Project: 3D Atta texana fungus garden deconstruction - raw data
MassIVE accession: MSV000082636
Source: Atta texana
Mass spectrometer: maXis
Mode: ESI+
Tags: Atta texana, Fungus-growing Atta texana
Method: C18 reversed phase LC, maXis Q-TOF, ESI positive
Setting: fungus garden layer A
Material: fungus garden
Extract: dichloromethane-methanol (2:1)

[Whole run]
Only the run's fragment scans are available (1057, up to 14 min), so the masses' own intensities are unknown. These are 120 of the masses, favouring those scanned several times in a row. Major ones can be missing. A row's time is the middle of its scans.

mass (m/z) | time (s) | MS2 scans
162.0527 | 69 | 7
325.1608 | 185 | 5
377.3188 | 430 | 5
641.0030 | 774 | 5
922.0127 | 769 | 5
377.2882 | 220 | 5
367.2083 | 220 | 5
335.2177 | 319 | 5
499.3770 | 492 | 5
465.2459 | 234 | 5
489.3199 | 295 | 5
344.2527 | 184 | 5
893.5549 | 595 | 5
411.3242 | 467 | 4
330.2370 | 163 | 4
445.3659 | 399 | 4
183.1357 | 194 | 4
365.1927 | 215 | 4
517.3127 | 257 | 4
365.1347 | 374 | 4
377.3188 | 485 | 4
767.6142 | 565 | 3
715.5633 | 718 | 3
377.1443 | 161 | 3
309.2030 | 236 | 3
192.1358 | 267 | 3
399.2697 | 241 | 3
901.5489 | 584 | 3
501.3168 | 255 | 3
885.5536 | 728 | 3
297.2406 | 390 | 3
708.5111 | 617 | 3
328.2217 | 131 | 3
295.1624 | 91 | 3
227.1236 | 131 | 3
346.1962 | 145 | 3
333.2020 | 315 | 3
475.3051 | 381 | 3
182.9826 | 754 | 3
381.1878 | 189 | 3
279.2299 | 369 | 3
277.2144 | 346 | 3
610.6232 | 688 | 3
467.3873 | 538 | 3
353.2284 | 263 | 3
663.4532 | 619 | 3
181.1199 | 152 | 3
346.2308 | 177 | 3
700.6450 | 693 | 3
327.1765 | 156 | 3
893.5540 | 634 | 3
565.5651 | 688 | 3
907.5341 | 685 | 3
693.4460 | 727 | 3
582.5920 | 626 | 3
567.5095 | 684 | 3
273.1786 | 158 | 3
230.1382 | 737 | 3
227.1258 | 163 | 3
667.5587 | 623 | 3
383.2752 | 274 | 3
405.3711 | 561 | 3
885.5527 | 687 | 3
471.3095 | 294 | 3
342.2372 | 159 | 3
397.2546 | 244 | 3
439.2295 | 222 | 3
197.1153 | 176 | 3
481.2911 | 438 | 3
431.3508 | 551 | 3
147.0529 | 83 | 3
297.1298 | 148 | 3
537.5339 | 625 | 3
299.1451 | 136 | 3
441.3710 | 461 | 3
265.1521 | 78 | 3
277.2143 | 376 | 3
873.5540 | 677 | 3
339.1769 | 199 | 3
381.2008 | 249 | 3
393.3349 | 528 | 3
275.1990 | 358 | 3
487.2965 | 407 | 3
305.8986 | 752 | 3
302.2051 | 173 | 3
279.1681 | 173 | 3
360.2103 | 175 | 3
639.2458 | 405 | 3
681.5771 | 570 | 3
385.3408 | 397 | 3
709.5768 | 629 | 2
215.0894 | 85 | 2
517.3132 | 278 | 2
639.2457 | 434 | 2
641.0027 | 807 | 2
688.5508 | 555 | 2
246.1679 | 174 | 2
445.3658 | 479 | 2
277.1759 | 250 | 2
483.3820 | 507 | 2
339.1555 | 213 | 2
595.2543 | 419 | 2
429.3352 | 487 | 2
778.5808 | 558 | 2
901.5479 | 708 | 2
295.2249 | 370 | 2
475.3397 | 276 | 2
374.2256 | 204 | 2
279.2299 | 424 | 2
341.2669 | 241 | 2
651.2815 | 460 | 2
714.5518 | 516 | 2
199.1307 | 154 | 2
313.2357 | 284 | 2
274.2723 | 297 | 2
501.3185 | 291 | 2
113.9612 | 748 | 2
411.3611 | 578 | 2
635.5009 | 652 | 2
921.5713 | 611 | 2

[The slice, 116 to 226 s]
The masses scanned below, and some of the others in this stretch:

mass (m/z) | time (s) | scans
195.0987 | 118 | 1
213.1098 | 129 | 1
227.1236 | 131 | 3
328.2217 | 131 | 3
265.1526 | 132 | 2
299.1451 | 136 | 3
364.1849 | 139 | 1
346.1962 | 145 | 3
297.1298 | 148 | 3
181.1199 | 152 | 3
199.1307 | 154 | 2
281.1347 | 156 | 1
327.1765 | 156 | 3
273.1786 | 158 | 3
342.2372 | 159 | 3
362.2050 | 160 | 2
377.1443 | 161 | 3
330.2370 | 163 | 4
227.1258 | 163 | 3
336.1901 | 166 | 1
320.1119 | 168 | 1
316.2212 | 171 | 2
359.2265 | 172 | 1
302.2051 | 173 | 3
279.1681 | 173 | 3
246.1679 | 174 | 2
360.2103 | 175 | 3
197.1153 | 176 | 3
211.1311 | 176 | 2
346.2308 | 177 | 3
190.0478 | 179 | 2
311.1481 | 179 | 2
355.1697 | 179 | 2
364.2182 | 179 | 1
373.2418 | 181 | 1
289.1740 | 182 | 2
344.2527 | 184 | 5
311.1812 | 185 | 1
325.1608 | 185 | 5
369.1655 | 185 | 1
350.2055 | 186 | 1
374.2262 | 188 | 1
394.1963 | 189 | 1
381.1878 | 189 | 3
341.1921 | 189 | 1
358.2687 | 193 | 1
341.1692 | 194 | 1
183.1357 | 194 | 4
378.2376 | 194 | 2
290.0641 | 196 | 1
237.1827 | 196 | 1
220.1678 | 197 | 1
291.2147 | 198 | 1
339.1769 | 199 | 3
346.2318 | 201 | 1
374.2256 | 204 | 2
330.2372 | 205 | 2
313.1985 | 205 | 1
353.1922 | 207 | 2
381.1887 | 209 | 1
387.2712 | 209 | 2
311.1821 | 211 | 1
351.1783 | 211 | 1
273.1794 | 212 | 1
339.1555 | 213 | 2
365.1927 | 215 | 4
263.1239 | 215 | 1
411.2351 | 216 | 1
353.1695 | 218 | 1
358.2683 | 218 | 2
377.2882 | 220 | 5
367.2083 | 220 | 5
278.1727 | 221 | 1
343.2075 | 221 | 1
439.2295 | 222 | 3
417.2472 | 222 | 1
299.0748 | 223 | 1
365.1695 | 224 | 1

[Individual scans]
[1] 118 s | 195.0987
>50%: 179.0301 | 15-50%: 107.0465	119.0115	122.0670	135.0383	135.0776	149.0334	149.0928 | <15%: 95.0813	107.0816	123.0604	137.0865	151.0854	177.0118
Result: Tentative composition C9H16NaO3+. Much of the strong signal is not assigned to this ion.

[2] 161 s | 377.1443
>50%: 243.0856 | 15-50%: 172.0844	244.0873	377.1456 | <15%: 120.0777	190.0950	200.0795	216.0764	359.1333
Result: Level 3: C17H20N4O6 | [M+H]+ | Riboflavin or isomer | Cc1cc2nc3c(=O)[nH]c(=O)nc-3n(CC(O)C(O)C(O)CO)c2cc1C.
Assigned peaks:
- 243.0856: C11H15O6+
- 359.1333: C17H19N4O5+ (H2O lost)
- 377.1456: precursor

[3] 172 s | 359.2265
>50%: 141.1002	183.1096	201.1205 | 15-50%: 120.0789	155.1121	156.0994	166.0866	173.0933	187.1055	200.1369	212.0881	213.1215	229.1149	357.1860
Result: No confident match or formula.

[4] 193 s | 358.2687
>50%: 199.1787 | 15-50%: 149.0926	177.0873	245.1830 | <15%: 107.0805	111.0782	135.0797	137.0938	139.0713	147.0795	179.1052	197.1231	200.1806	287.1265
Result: The ion is C18H36N3O4+. This scan alone may not settle the call.

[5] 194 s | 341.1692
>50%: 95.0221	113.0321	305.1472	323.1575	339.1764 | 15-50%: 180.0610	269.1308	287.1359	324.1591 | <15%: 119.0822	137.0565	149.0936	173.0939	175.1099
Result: Tentative composition C16H25N2O6+. This scan alone may not settle the call.

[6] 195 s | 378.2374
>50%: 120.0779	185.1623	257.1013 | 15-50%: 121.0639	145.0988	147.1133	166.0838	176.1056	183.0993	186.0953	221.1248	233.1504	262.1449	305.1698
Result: Tentative composition C20H32N3O4+.

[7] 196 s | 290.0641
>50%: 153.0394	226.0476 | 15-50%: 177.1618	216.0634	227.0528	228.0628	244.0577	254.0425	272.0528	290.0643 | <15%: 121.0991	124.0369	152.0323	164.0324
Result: [M+H]+ of C14H11NO6; a weak lead is 3-(5-carboxy-2-hydroxyanilino)-4-hydroxybenzoic acid, O=C(O)c1ccc(O)c(Nc2cc(C(=O)O)ccc2O)c1 or something close to it.

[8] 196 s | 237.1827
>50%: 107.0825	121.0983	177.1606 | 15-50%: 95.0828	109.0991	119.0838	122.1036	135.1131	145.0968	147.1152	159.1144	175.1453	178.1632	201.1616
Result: Neutral losses: 2 H2O to 201.1616, C2H4O2 to 177.1606.

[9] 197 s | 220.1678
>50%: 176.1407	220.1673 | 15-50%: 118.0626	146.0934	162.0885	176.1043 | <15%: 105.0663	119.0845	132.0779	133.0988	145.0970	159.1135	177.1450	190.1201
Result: No confident match or formula.

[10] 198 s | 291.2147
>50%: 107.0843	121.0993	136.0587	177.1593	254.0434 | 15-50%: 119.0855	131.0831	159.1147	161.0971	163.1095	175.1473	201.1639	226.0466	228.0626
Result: Tentative composition C15H31O5+. This scan alone may not settle the call. Much of the strong signal is not assigned to this ion.

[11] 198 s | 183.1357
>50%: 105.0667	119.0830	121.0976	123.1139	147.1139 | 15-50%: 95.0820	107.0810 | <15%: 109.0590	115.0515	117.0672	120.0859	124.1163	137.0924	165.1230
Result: Neutral losses: 2 H2O to 147.1139, C2H4O2 to 123.1139. Formula candidates: C9H20NaO2+, score 0.08.

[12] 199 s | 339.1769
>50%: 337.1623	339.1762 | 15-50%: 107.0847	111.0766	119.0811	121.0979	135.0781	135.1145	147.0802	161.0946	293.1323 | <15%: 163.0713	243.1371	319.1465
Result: Tentative composition C16H28NaO6+. This scan alone may not settle the call. Estimated probability 0.71.
Assigned peaks:
- 107.0847: C8H11+
- 135.0781: C7H12NaO+
- 147.0802: C10H11O+
- 243.1371: C16H19O2+
- 339.1762: precursor

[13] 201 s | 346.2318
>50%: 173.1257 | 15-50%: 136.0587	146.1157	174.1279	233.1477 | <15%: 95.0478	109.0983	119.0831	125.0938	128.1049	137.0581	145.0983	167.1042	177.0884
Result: No confident match or formula.

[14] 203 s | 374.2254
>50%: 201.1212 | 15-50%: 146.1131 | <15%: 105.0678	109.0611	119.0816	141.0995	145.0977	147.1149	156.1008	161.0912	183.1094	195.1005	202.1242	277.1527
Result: Fragments with one fitting formula: 161.0912 C6H13N2O3+, 119.0816 C4H11N2O2+.

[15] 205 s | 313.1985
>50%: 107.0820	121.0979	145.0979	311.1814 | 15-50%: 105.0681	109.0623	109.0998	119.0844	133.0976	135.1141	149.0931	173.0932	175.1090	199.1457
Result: Not annotated.

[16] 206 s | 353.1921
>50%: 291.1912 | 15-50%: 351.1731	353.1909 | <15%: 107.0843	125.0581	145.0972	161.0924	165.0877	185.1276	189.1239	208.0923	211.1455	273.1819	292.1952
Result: Tentative composition C17H30NaO6+. This scan alone may not settle the call.

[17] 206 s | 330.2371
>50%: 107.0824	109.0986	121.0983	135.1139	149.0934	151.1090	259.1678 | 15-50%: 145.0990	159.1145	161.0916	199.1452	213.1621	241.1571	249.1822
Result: Tentative composition C16H32N3O4+. This scan alone may not settle the call.

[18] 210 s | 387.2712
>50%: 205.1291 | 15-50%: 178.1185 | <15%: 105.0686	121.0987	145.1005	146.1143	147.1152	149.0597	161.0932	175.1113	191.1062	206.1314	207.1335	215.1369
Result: The ion is C20H36N4NaO2+. This scan alone may not settle the call. Much of the strong signal is not assigned to this ion.

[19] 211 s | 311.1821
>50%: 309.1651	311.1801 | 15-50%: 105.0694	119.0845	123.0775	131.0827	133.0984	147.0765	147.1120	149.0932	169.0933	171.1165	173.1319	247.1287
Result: Fragments with one fitting formula: 173.1319 C13H17+, 171.1165 C13H15+, 147.1120 C6H15N2O2+, 147.0765 C5H11N2O3+, 105.0694 C8H9+.

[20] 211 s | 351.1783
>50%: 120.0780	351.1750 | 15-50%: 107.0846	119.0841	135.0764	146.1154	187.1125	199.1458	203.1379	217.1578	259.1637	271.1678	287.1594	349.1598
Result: Not annotated.

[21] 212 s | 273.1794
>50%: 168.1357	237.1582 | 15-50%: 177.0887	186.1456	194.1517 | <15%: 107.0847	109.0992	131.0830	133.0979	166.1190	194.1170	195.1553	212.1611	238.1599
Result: Neutral losses: 2 H2O to 237.1582. Fragments with one fitting formula: 107.0847 C8H11+.

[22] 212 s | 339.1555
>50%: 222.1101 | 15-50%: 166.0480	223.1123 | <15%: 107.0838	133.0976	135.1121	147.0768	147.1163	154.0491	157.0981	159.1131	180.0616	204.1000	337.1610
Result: Likely formula C16H22N2O6 ([M+H]+, ion C16H23N2O6+). Estimated probability 0.73.
Possible structures for C16H22N2O6 [M+H]+ (probability):
- CC(C)CC(Nc1cc(C(=O)O)ccc1O)C(=O)NC(C)C(=O)O (in silico) 15%
- not listed 85%

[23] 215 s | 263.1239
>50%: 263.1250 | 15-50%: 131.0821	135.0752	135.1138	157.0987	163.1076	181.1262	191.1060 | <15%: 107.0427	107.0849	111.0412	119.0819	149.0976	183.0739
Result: Tentative composition C13H20NaO4+. This ion alone may not settle the call.

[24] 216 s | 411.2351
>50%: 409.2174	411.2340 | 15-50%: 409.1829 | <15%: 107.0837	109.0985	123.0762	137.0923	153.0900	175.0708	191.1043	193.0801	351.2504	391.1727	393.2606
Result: No annotation.

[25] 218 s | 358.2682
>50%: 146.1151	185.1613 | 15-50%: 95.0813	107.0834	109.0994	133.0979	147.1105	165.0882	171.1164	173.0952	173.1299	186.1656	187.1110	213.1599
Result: Tentative composition C18H36N3O4+. This scan alone may not settle the call.

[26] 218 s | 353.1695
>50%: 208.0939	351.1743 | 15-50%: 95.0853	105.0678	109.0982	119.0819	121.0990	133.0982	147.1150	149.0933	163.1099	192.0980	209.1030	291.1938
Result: Fragments with one fitting formula: 95.0853 C7H11+.

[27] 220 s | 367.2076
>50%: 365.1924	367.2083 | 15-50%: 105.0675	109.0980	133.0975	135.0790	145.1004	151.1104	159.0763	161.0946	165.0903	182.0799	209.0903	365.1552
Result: Fragments with one fitting formula: 159.0763 C6H11N2O3+.

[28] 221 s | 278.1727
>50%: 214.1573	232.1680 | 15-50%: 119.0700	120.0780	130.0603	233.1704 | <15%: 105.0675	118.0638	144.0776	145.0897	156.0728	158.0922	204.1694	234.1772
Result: Neutral losses: CH2O2 to 232.1680, CH2O2 + H2O to 214.1573. Fragments with one fitting formula: 158.0922 C6H12N3O2+, 119.0700 C5H11O3+.

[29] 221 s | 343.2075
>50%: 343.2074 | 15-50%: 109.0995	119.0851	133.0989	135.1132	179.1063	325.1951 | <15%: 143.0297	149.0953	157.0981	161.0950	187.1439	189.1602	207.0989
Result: Tentative composition C16H32NaO6+. This scan alone may not settle the call. Estimated probability 0.77.
Assigned peaks:
- 119.0851: C9H11+
- 149.0953: C10H13O+
- 161.0950: C11H13O+
- 179.1063: C11H15O2+
- 343.2074: precursor

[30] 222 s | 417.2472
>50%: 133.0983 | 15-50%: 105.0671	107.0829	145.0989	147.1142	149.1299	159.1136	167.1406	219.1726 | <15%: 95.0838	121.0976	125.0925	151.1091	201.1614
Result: The ion is C21H37O8+. This scan alone may not settle the call. Much of the strong signal is not assigned to this ion.

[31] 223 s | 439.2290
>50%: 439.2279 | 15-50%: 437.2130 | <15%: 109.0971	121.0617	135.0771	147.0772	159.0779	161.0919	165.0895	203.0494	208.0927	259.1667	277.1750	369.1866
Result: Tentative composition C21H36NaO8+. Estimated probability 0.89.
Assigned peaks:
- 121.0617: C6H10NaO+
- 135.0771: C7H12NaO+
- 147.0772: C8H12NaO+
- 159.0779: C9H12NaO+
- 259.1667: C15H24NaO2+
- 369.1866: C17H30NaO7+ (C4H6O lost)
- 439.2279: precursor

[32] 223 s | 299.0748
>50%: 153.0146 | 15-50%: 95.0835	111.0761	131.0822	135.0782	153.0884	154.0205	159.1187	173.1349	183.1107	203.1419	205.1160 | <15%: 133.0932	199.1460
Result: Unknown.

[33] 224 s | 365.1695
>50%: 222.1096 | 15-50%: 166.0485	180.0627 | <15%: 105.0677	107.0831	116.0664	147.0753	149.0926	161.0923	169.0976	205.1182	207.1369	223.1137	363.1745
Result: Likely formula C18H24N2O6 ([M+H]+, ion C18H25N2O6+). Estimated probability 0.72.
Assigned peaks:
- 147.0753: C5H11N2O3+
- 149.0926: C5H13N2O3+
- 161.0923: C6H13N2O3+
- 169.0976: C8H13N2O2+
- 205.1182: C8H17N2O4+
- 207.1369: C13H19O2+

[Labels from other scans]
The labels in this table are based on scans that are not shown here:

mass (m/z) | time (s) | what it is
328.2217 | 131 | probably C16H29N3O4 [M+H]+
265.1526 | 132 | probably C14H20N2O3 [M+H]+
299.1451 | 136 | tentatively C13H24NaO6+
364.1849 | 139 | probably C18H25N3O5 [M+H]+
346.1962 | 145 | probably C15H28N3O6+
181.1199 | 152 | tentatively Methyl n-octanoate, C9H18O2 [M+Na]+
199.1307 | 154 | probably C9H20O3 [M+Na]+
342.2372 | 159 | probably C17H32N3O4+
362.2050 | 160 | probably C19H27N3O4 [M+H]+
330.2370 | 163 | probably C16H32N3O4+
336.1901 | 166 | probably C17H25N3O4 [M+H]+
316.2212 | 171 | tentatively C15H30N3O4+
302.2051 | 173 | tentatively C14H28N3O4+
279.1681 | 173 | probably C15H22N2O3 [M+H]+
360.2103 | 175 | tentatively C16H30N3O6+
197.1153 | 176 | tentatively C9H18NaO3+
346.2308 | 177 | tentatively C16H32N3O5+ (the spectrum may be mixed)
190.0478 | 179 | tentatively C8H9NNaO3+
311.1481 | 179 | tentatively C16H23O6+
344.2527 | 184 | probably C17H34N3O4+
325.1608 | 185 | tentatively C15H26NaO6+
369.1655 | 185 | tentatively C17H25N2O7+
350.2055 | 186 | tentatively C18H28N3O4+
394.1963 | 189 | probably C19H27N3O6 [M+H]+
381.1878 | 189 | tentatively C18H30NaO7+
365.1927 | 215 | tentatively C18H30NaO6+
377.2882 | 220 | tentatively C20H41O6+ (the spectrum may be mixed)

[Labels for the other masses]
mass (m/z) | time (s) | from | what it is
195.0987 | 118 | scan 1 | tentatively C9H16NaO3+ (the spectrum may be mixed)
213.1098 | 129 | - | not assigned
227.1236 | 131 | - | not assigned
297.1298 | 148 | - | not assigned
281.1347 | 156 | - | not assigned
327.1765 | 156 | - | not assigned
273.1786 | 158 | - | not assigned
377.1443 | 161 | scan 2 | tentatively Riboflavin or an isomer, C17H20N4O6 [M+H]+
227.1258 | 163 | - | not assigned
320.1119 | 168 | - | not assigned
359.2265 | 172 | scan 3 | not assigned
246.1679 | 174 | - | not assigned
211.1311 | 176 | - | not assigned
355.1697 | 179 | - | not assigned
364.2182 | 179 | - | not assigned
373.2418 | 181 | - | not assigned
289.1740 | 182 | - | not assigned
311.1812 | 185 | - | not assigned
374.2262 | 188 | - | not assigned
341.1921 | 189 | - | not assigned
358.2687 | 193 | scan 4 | probably C18H36N3O4+
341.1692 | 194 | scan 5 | tentatively C16H25N2O6+
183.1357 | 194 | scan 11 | not assigned
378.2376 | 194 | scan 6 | tentatively C20H32N3O4+
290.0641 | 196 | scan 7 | tentatively 3-(5-carboxy-2-hydroxyanilino)-4-hydroxybenzoic acid or an isomer, C14H11NO6 [M+H]+
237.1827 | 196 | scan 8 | not assigned
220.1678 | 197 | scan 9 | not assigned
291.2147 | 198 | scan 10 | tentatively C15H31O5+ (the spectrum may be mixed)
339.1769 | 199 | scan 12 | tentatively C16H28NaO6+
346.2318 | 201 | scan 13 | not assigned
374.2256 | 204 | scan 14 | not assigned
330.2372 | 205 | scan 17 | tentatively C16H32N3O4+
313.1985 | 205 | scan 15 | not assigned
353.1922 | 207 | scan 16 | tentatively C17H30NaO6+
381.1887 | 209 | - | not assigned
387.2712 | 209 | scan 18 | probably C20H36N4NaO2+ (the spectrum may be mixed)
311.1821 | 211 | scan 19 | not assigned
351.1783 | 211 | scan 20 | not assigned
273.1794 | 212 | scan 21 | not assigned
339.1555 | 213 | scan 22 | probably C16H22N2O6 [M+H]+
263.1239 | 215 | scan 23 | tentatively C13H20NaO4+
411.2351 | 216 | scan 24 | not assigned
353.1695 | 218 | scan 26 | not assigned
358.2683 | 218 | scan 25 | tentatively C18H36N3O4+
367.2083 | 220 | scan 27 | not assigned
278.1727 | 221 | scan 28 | not assigned
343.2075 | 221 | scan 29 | tentatively C16H32NaO6+
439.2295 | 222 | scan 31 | tentatively C21H36NaO8+
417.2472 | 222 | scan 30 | probably C21H37O8+ (the spectrum may be mixed)
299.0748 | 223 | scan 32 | not assigned
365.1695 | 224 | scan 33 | probably C18H24N2O6 [M+H]+